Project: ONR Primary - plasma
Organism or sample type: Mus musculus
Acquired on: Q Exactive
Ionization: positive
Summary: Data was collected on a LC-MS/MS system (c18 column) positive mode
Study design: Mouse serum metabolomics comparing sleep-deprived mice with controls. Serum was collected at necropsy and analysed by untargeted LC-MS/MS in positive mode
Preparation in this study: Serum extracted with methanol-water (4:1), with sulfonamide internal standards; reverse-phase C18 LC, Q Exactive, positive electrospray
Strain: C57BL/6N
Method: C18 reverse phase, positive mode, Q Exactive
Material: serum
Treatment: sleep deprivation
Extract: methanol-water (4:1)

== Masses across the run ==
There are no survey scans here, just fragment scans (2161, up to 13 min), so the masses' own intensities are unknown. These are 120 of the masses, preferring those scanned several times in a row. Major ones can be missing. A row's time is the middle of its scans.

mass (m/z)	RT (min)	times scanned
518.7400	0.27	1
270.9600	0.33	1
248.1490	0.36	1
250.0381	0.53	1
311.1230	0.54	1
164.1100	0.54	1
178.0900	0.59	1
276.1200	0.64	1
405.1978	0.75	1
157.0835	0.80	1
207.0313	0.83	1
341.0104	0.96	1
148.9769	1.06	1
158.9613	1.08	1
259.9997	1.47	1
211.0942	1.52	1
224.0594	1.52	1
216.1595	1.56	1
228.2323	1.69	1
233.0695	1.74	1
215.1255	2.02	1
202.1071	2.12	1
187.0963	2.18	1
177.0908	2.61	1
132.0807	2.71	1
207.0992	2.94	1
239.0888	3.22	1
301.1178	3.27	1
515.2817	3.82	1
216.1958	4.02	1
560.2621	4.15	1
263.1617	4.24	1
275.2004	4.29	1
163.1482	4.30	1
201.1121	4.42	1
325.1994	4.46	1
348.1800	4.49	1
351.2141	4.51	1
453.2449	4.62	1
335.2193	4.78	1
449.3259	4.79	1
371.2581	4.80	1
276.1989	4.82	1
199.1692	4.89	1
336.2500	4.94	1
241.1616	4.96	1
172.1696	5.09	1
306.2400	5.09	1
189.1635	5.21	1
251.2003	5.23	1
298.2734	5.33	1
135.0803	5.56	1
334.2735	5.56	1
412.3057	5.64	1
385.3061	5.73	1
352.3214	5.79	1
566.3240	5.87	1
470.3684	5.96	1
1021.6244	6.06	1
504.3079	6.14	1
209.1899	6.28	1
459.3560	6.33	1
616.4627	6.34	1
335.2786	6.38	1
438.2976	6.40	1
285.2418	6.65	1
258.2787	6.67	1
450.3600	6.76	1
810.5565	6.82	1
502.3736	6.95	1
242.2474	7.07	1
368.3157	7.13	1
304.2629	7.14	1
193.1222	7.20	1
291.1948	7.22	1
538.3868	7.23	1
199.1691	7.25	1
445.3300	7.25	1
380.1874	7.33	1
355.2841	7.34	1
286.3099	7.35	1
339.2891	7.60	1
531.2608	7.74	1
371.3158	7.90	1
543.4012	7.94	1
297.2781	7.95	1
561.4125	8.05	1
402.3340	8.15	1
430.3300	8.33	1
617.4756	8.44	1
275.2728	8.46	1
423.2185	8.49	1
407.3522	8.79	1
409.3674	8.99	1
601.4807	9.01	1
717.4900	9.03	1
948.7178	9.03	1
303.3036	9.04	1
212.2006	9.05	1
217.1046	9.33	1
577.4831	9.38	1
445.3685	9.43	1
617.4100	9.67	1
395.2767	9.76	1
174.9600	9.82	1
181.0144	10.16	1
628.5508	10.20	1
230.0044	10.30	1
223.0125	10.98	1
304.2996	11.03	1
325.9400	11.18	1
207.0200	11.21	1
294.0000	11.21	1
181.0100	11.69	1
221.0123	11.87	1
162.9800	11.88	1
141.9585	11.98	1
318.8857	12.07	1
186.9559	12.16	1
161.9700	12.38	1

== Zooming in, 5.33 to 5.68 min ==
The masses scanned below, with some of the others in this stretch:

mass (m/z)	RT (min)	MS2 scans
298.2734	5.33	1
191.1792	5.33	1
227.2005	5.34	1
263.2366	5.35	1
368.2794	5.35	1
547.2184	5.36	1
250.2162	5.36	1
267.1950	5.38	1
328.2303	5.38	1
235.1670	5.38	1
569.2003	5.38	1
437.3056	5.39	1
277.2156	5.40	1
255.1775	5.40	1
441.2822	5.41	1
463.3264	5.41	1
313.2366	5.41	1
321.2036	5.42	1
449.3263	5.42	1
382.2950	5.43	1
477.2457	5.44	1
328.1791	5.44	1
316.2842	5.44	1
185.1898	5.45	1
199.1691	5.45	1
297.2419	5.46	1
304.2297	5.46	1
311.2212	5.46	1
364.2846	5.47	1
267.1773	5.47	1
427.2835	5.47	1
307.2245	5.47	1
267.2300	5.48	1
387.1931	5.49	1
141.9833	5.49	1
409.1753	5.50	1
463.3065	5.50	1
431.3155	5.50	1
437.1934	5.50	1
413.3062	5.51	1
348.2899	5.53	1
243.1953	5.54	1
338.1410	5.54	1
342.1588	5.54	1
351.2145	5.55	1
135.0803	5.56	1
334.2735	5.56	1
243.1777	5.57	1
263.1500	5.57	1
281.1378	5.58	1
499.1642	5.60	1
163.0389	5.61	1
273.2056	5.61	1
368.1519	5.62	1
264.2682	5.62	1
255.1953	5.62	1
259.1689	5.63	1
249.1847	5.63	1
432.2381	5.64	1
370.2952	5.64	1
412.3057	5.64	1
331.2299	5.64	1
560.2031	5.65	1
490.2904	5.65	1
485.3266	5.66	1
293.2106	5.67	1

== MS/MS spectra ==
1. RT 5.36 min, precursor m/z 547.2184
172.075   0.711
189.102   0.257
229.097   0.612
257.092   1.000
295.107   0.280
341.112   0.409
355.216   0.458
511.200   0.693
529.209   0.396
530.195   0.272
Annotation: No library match. Formula candidates: C32H32N2NaO5+ 0.11. Losses from the precursor: H2O to 529.209.

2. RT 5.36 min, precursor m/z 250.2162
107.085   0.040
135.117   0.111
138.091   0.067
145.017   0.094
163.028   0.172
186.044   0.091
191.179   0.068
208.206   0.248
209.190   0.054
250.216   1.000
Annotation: Ion formula C16H28NO+; adduct and structure open. This ion alone may not settle the call.
Peaks: 107.085 C8H11+ | 135.117 C10H15+ | 138.091 C8H12NO+ | 191.179 C14H23+ | 208.206 C14H26N+ | 209.190 C14H25O+ | 250.216 precursor

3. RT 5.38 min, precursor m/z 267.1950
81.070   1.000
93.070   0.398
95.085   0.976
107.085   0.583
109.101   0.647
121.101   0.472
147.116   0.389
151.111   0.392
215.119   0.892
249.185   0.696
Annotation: Ion formula C16H27O3+; adduct and structure open.
Peaks: 81.070 C6H9+ | 93.070 C7H9+ | 95.085 C7H11+ | 107.085 C8H11+ | 109.101 C8H13+ | 121.101 C9H13+ | 147.116 C11H15+ | 151.111 C10H15O+ | 249.185 C16H25O2+

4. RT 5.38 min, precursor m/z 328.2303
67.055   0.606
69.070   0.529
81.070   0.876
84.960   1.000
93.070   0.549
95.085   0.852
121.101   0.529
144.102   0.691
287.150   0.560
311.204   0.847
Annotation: Best ion formula, uncertain: C18H34NO2S+.
Peaks: 67.055 C5H7+ | 69.070 C5H9+ | 81.070 C6H9+ | 93.070 C7H9+ | 95.085 C7H11+ | 121.101 C9H13+ | 144.102 C7H14NO2+ | 311.204 C18H31O2S+

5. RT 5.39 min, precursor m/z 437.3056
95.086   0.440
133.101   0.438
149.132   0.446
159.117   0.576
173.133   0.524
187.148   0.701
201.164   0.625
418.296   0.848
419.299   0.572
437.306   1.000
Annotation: Ion formula C29H41O3+; adduct and structure open.
Peaks: 95.086 C7H11+ | 133.101 C10H13+ | 149.132 C11H17+ | 159.117 C12H15+ | 173.133 C13H17+ | 187.148 C14H19+ | 201.164 C15H21+ | 437.306 precursor

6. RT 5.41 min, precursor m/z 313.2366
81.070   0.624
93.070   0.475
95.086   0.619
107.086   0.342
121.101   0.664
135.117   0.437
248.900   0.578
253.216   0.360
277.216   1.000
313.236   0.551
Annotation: Level 3: related to the [M+H-H2O]+ ion of 8-hydroxy-8-(3-octyloxiran-2-yl)octanoic acid, CCCCCCCCC1OC1C(O)CCCCCCC(=O)O, with +O (+15.9949 Da). That gives C18H33O4+. Treat the relationship as a lead only.
Peaks: 81.070 C6H9+ | 93.070 C7H9+ | 95.086 C7H11+ | 107.086 C8H11+ | 121.101 C9H13+ | 135.117 C10H15+ | 277.216 C18H29O2+ | 313.236 precursor

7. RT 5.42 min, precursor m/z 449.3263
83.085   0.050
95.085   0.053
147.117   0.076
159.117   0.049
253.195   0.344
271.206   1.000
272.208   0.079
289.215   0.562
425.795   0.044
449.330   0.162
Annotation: Likely formula C27H44O5 ([M+H]+, ion C27H45O5+).
Structure candidates for C27H44O5 [M+H]+, most likely first: Asperagenin, CC1C2C(CC3C4CC(O)C5CC(O)CCC5(C)C4CCC32C)OC12CCC(C)(O)CO2 0.07 | CC1C2C(CC3C4CCC5CC(O)CC(O)C5(C)C4CCC32C)OC12CCC(C)(O)CO2 0.03 | none of these 0.90
Peaks: 83.085 C6H11+ | 95.085 C7H11+ | 147.117 C11H15+ | 159.117 C12H15+ | 271.206 C19H27O+ | 289.215 C19H29O2+ | 449.330 precursor

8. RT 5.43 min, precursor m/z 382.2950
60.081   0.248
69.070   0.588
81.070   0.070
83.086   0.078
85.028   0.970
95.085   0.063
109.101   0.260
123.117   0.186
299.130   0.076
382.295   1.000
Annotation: Level 3: related to CAR 18:2, with -C3H6 (-42.0470 Da). Formula C22H39NO4, [M+H]+. Likely change: C3H6 fewer (shorter chain). The formula is firmer than the structure.
Peaks: 60.081 C3H10N+ | 69.070 C5H9+ | 81.070 C6H9+ | 83.086 C6H11+ | 85.028 C4H5O2+ | 95.085 C7H11+ | 109.101 C8H13+ | 123.117 C9H15+ | 382.295 precursor

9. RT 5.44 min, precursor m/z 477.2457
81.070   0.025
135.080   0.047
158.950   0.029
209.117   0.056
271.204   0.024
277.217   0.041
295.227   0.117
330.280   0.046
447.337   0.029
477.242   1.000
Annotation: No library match. Formula candidates: C24H38NaO8+ 0.39. By mass alone: 135.080 C9H11O+, 81.070 C6H9+.

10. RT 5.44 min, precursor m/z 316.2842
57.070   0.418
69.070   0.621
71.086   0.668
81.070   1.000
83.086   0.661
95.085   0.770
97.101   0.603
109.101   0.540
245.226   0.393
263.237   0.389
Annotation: Ion formula C18H38NO3+; adduct and structure open.
Peaks: 57.070 C4H9+ | 69.070 C5H9+ | 71.086 C5H11+ | 81.070 C6H9+ | 83.086 C6H11+ | 95.085 C7H11+ | 97.101 C7H13+ | 109.101 C8H13+ | 245.226 C18H29+ | 263.237 C18H31O+

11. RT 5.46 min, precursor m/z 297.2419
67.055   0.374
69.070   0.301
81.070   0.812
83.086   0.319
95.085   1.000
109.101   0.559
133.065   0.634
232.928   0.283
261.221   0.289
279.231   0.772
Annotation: Ion formula C18H33O3+; adduct and structure open.
Peaks: 67.055 C5H7+ | 69.070 C5H9+ | 81.070 C6H9+ | 83.086 C6H11+ | 95.085 C7H11+ | 109.101 C8H13+ | 133.065 C9H9O+ | 261.221 C18H29O+ | 279.231 C18H31O2+

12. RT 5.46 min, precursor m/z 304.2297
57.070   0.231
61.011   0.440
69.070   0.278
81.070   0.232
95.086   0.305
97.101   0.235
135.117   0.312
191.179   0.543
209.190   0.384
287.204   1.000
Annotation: Ion formula C16H34NO2S+; adduct and structure open.
Peaks: 57.070 C4H9+ | 61.011 C2H5S+ | 69.070 C5H9+ | 81.070 C6H9+ | 95.086 C7H11+ | 97.101 C7H13+ | 135.117 C10H15+ | 191.179 C14H23+ | 209.190 C14H25O+ | 287.204 C16H31O2S+

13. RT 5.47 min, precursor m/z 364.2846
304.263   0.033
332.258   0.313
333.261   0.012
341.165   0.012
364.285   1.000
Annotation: Ion formula C22H38NO3+; adduct and structure open.
Peaks: 304.263 C20H34NO+ | 332.258 C21H34NO2+ | 364.285 precursor

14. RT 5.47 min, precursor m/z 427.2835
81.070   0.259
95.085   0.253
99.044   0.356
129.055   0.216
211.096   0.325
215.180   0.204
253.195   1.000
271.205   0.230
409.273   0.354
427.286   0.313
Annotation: Ion formula C27H39O4+; adduct and structure open.
Peaks: 81.070 C6H9+ | 95.085 C7H11+ | 99.044 C5H7O2+ | 129.055 C6H9O3+ | 211.096 C11H15O4+ | 215.180 C16H23+ | 253.195 C19H25+ | 271.205 C19H27O+ | 409.273 C27H37O3+ | 427.286 precursor

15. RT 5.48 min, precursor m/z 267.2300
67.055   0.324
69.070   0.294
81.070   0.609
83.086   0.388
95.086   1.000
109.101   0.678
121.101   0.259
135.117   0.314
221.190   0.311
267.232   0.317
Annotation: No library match. No formula scored well. By mass alone: 135.117 C10H15+, 121.101 C9H13+, 109.101 C8H13+, 95.086 C7H11+, 83.086 C6H11+, 67.055 C5H7+.

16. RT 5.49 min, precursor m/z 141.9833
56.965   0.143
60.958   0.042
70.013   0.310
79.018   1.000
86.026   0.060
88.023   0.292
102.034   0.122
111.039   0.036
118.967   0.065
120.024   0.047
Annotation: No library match. No formula scored well. By mass alone: 79.018 C5H3O+.

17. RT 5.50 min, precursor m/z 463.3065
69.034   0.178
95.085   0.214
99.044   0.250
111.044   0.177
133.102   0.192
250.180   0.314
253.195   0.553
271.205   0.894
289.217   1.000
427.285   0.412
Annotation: Likely formula C27H42O6 ([M+H]+, ion C27H43O6+). This scan alone may not settle the call.
Peaks: 69.034 C4H5O+ | 95.085 C7H11+ | 99.044 C5H7O2+ | 111.044 C6H7O2+ | 133.102 C10H13+ | 253.195 C19H25+ | 271.205 C19H27O+ | 289.217 C19H29O2+ | 427.285 C27H39O4+

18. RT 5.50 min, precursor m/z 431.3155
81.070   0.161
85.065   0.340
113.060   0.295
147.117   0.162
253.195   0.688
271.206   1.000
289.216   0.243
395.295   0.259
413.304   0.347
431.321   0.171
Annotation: Likely formula C27H42O4 ([M+H]+, ion C27H43O4+).
Peaks: 81.070 C6H9+ | 85.065 C5H9O+ | 113.060 C6H9O2+ | 147.117 C11H15+ | 253.195 C19H25+ | 271.206 C19H27O+ | 289.216 C19H29O2+ | 395.295 C27H39O2+ | 413.304 C27H41O3+

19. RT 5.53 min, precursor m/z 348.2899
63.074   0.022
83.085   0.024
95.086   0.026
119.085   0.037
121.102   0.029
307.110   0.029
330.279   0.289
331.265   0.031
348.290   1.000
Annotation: Ion formula C22H38NO2+; adduct and structure open.
Peaks: 83.085 C6H11+ | 95.086 C7H11+ | 119.085 C9H11+ | 121.102 C9H13+ | 330.279 C22H36NO+ | 348.290 precursor

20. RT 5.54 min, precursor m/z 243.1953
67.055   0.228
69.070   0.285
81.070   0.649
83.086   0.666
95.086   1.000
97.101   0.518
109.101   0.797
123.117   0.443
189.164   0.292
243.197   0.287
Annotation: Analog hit: FA 18:2;O | [M+H]+ | delta -54.0470 | -C4H6. Likely C14H26O3, observed as [M+H]+. The formula is firmer than the structure.
Peaks: 67.055 C5H7+ | 69.070 C5H9+ | 81.070 C6H9+ | 83.086 C6H11+ | 95.086 C7H11+ | 97.101 C7H13+ | 109.101 C8H13+ | 123.117 C9H15+ | 189.164 C14H21+ | 243.197 precursor

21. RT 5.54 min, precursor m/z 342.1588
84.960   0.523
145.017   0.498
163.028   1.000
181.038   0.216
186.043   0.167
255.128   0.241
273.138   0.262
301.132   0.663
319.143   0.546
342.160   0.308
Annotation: Likely metal adduct ion.

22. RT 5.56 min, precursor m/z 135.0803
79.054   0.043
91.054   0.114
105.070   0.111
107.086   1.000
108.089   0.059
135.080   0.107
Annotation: Ion formula C9H11O+; adduct and structure open. Likely class: Benzene and substituted derivatives.
Peaks: 79.054 C6H7+ | 91.054 C7H7+ | 105.070 C8H9+ | 107.086 C8H11+ | 135.080 precursor

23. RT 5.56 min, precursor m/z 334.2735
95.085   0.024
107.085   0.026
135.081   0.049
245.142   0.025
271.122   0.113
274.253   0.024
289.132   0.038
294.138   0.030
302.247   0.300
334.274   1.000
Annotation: Ion formula C21H36NO2+; adduct and structure open.
Structure candidates for C21H35NO2 [M+H]+, most likely first: COC1(OC)CC2CCC3C(CCC4(C)C(=N)CCC34)C2CC1C 0.05 | COC1C(C)CC2C3CCC4N(C)C(=O)CCC4(C)C3CCC21C 0.05 | COCC1CCC2C3CCC4N(C)C(=O)CCC4(C)C3CCC12C 0.04 | COC1(C)CC2C3CCC4N(C)C(=O)CCC4(C)C3CCC2(C)C1 0.03 | COC1CC2C3C(C)CC4N(C)C(=O)CCC4(C)C3CCC2(C)C1 0.03 | none of these 0.80
Peaks: 95.085 C7H11+ | 107.085 C8H11+ | 135.081 C9H11O+ | 274.253 C19H32N+ | 302.247 C20H32NO+ | 334.274 precursor

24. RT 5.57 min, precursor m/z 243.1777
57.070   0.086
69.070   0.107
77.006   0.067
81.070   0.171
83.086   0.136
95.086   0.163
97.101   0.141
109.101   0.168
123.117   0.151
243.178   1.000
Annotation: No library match. Formula candidates: C14H27OS+ 0.86. If C14H27OS+: fragment formulas: 123.117 C9H15+, 109.101 C8H13+, 97.101 C7H13+, 95.086 C7H11+, 83.086 C6H11+, 81.070 C6H9+, 77.006 C2H5OS+, 69.070 C5H9+, 57.070 C4H9+.

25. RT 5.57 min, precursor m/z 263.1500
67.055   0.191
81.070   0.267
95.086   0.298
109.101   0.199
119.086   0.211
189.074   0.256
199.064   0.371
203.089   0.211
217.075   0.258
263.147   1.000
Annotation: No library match. No formula scored well. By mass alone: 119.086 C9H11+, 109.101 C8H13+, 95.086 C7H11+, 81.070 C6H9+, 67.055 C5H7+.

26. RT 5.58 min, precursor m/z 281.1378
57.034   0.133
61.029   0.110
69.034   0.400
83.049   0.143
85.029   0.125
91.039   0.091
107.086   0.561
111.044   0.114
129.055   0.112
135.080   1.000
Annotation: Ion formula C15H21O5+; adduct and structure open.
Structure candidates for C15H22O6 [M+H-H2O]+, most likely first: Cc1ccc(C2OC(CO)C(O)C(C(O)CO)O2)cc1C 0.27 | Cc1ccc(C2OCC(O)C(C(O)C(O)CO)O2)cc1C 0.09 | Cc1ccc(C2OCC(O)C(C(O)C(O)CO)O2)c(C)c1 0.07 | none of these 0.57
Peaks: 57.034 C3H5O+ | 61.029 C2H5O2+ | 69.034 C4H5O+ | 83.049 C5H7O+ | 85.029 C4H5O2+ | 91.039 C3H7O3+ | 107.086 C8H11+ | 111.044 C6H7O2+ | 129.055 C6H9O3+ | 135.080 C9H11O+

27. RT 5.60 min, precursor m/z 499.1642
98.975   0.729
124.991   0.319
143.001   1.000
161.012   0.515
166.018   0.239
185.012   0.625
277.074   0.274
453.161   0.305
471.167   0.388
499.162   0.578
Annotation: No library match. No formula scored well.

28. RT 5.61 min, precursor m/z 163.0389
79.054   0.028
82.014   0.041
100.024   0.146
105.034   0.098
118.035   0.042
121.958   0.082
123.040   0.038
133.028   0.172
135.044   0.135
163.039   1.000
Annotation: Likely formula C9H6O3 ([M+H]+, ion C9H7O3+).
Structure candidates, most likely first: 4-Methylphthalic anhydride, Cc1ccc2c(c1)C(=O)OC2=O as [M+H]+ 0.47 | 3-hydroxy-4-methoxy-3H-2-benzofuran-1-one, COc1cccc2c1C(O)OC2=O as [M+H-H2O]+ 0.05 | 3-oxo-1H-2-benzofuran-1-carbaldehyde, O=CC1OC(=O)c2ccccc21 as [M+H]+ 0.04 | none of these 0.44
Peaks: 79.054 C6H7+ | 105.034 C7H5O+ | 133.028 C8H5O2+ | 135.044 C8H7O2+ | 163.039 precursor

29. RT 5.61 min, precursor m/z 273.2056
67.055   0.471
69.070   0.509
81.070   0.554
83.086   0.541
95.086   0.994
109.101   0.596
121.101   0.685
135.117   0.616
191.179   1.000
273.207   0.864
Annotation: Likely formula C15H28O4 ([M+H]+, ion C15H29O4+). Likely class: Fatty Acyls.
Structure candidates for C15H28O4 [M+H]+, most likely first: Pentadecanedioic acid, O=C(O)CCCCCCCCCCCCCC(=O)O 0.46 | none of these 0.54
Peaks: 67.055 C5H7+ | 69.070 C5H9+ | 81.070 C6H9+ | 83.086 C6H11+ | 95.086 C7H11+ | 109.101 C8H13+ | 121.101 C9H13+ | 135.117 C10H15+ | 191.179 C14H23+ | 273.207 precursor

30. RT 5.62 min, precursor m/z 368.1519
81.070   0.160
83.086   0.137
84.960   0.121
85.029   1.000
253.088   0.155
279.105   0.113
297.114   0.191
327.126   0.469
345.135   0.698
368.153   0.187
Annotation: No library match. No formula scored well. By mass alone: 85.029 C4H5O2+, 83.086 C6H11+, 81.070 C6H9+.

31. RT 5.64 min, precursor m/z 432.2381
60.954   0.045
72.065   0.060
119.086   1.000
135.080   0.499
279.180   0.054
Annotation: Best ion formula, uncertain: C24H34NO6+.
Peaks: 119.086 C9H11+ | 135.080 C9H11O+ | 279.180 C13H27O6+

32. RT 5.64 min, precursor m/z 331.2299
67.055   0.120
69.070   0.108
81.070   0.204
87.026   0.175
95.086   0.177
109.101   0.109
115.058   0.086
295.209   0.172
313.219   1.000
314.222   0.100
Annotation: Likely formula C18H34O3S ([M+H]+, ion C18H35O3S+).
Structure candidates for C18H34O3S [M+H]+, most likely first: O=C(O)CCCCCCCC1CCC(CCCCCCO)S1 (in silico) 0.07 | 8-[3-[(2R)-2-hydroxyoctyl]thiiran-2-yl]octanoic acid, CCCCCCC(O)CC1SC1CCCCCCCC(=O)O 0.04 | none of these 0.89
Peaks: 67.055 C5H7+ | 69.070 C5H9+ | 81.070 C6H9+ | 87.026 C4H7S+ | 95.086 C7H11+ | 109.101 C8H13+ | 115.058 C6H11S+ | 295.209 C18H31OS+ | 313.219 C18H33O2S+

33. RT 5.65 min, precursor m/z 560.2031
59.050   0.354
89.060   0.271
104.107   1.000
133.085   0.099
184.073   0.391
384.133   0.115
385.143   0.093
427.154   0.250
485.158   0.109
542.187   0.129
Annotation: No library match. No formula scored well. By mass alone: 104.107 C5H14NO+, 89.060 C4H9O2+, 59.050 C3H7O+. Possible markers: 104.107 (choline), 89.060 (polyethylene glycol unit).

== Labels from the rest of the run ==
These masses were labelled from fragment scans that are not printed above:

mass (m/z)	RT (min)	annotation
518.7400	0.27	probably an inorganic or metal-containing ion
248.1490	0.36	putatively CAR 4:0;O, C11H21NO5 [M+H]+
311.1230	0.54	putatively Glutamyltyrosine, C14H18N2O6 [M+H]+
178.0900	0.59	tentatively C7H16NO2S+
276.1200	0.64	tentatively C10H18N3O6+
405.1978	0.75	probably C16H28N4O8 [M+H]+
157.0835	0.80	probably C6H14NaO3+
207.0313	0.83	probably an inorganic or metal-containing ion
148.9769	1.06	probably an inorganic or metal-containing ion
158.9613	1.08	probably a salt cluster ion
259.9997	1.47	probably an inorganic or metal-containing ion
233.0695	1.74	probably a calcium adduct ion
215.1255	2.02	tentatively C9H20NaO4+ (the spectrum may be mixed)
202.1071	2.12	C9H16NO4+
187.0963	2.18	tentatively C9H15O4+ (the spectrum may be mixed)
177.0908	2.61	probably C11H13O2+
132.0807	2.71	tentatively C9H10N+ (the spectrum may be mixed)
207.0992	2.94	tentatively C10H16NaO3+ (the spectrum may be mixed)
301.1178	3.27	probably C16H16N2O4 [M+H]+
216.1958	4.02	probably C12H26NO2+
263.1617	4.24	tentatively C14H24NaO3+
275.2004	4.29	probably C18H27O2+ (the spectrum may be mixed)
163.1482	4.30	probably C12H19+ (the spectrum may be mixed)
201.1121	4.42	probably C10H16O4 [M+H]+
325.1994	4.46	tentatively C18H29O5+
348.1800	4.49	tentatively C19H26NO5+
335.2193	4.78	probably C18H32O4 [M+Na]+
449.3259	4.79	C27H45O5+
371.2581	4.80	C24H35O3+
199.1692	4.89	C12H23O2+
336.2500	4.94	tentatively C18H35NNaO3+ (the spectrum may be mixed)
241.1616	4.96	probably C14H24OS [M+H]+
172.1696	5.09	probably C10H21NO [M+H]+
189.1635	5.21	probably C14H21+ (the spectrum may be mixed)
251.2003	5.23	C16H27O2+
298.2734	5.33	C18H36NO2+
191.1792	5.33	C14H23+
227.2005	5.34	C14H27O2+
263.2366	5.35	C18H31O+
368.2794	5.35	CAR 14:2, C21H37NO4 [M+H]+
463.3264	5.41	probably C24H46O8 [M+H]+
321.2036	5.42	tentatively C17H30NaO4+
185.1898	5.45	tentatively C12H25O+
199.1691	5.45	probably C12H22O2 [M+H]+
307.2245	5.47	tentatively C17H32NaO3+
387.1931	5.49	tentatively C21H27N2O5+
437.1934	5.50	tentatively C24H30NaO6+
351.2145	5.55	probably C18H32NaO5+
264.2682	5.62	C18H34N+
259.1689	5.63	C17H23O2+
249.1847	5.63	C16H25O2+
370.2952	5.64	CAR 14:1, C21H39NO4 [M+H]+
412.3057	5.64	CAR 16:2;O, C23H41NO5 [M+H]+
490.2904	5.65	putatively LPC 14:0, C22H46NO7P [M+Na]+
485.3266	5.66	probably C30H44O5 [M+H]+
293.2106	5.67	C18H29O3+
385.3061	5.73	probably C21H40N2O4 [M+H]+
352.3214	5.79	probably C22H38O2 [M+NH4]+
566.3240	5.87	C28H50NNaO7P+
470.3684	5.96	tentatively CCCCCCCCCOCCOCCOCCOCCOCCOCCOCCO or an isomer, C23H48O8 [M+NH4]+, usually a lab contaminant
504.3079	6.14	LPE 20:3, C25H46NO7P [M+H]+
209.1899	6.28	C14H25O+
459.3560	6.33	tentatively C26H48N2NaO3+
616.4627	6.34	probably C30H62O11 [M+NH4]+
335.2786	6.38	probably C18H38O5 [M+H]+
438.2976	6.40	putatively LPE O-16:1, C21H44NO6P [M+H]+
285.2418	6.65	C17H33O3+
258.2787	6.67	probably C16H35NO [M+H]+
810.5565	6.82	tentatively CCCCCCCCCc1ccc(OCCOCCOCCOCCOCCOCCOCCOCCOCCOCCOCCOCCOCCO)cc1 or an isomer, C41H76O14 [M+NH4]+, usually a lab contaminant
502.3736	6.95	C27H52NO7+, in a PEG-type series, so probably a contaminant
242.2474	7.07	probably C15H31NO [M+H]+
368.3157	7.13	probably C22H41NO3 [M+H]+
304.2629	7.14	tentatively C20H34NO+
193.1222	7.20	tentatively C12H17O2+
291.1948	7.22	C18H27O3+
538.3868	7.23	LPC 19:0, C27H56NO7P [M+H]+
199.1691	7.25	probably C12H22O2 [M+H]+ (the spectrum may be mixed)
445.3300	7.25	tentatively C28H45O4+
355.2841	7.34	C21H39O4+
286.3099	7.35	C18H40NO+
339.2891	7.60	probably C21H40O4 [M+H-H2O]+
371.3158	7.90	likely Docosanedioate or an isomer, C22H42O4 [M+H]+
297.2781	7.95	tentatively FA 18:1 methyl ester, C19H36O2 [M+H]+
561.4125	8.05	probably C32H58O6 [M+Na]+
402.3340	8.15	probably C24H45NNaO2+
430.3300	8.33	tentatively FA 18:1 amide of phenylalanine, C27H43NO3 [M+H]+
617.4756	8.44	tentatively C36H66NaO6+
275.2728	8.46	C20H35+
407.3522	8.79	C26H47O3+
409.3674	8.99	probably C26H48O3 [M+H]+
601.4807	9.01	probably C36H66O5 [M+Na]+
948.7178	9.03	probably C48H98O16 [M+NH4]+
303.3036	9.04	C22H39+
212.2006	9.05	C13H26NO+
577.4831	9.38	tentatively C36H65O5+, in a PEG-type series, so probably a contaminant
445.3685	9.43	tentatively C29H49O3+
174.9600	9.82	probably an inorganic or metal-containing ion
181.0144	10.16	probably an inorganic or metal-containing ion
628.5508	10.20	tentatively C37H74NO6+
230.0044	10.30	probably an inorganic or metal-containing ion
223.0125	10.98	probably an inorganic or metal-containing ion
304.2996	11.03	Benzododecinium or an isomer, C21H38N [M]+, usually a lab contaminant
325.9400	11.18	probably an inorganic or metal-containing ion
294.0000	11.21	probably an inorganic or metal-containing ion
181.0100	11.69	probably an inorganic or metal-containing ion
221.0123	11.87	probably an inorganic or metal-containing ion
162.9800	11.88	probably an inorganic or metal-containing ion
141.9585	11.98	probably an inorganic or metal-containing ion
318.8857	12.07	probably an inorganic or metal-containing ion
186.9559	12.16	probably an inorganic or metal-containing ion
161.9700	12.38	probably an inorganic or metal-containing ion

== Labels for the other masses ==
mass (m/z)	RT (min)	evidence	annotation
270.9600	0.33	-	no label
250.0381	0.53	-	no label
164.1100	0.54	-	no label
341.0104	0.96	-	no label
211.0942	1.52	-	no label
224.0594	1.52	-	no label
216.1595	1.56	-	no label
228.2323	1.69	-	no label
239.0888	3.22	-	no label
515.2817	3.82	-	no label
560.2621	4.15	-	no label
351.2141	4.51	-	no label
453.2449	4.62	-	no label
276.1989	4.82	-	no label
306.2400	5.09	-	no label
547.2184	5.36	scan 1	no label
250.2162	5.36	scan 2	probably C16H28NO+
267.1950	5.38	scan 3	C16H27O3+
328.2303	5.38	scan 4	tentatively C18H34NO2S+
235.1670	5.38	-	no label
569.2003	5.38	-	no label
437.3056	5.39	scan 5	C29H41O3+
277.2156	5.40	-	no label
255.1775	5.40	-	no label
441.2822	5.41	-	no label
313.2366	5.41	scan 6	C18H33O4+
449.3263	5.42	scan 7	probably C27H44O5 [M+H]+
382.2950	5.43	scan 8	probably C22H39NO4 [M+H]+
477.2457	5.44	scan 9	no label
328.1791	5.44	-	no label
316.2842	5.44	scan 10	C18H38NO3+
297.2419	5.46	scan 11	C18H33O3+
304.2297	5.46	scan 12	C16H34NO2S+
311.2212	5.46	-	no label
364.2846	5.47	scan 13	C22H38NO3+
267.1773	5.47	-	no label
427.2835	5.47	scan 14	C27H39O4+
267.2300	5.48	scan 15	no label
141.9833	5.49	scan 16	no label
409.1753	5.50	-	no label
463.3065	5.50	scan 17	probably C27H42O6 [M+H]+
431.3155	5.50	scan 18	probably C27H42O4 [M+H]+
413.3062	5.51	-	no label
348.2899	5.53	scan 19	C22H38NO2+
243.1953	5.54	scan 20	probably C14H26O3 [M+H]+
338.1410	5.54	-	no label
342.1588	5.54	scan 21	probably a metal adduct ion
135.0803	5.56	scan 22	C9H11O+
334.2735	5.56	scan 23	C21H36NO2+
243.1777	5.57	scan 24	no label
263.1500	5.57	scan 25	no label
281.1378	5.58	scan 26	C15H21O5+
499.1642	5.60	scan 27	no label
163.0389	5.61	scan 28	probably C9H6O3 [M+H]+
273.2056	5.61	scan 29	probably C15H28O4 [M+H]+
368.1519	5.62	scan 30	no label
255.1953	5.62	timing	probably [M+H-H2O]+ of the molecule that gives 273.2056 (C15H28O4)
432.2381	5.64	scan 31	tentatively C24H34NO6+
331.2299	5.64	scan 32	probably C18H34O3S [M+H]+
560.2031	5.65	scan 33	no label
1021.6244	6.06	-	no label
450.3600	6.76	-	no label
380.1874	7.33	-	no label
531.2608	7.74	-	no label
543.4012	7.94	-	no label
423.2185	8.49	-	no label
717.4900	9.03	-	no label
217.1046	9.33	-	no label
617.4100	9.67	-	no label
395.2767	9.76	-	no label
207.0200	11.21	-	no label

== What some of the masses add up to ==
- At 5.61 min, 2 masses probably come from one molecule, C15H28O4: 273.2056 [M+H]+ and 255.1953 [M+H-H2O]+.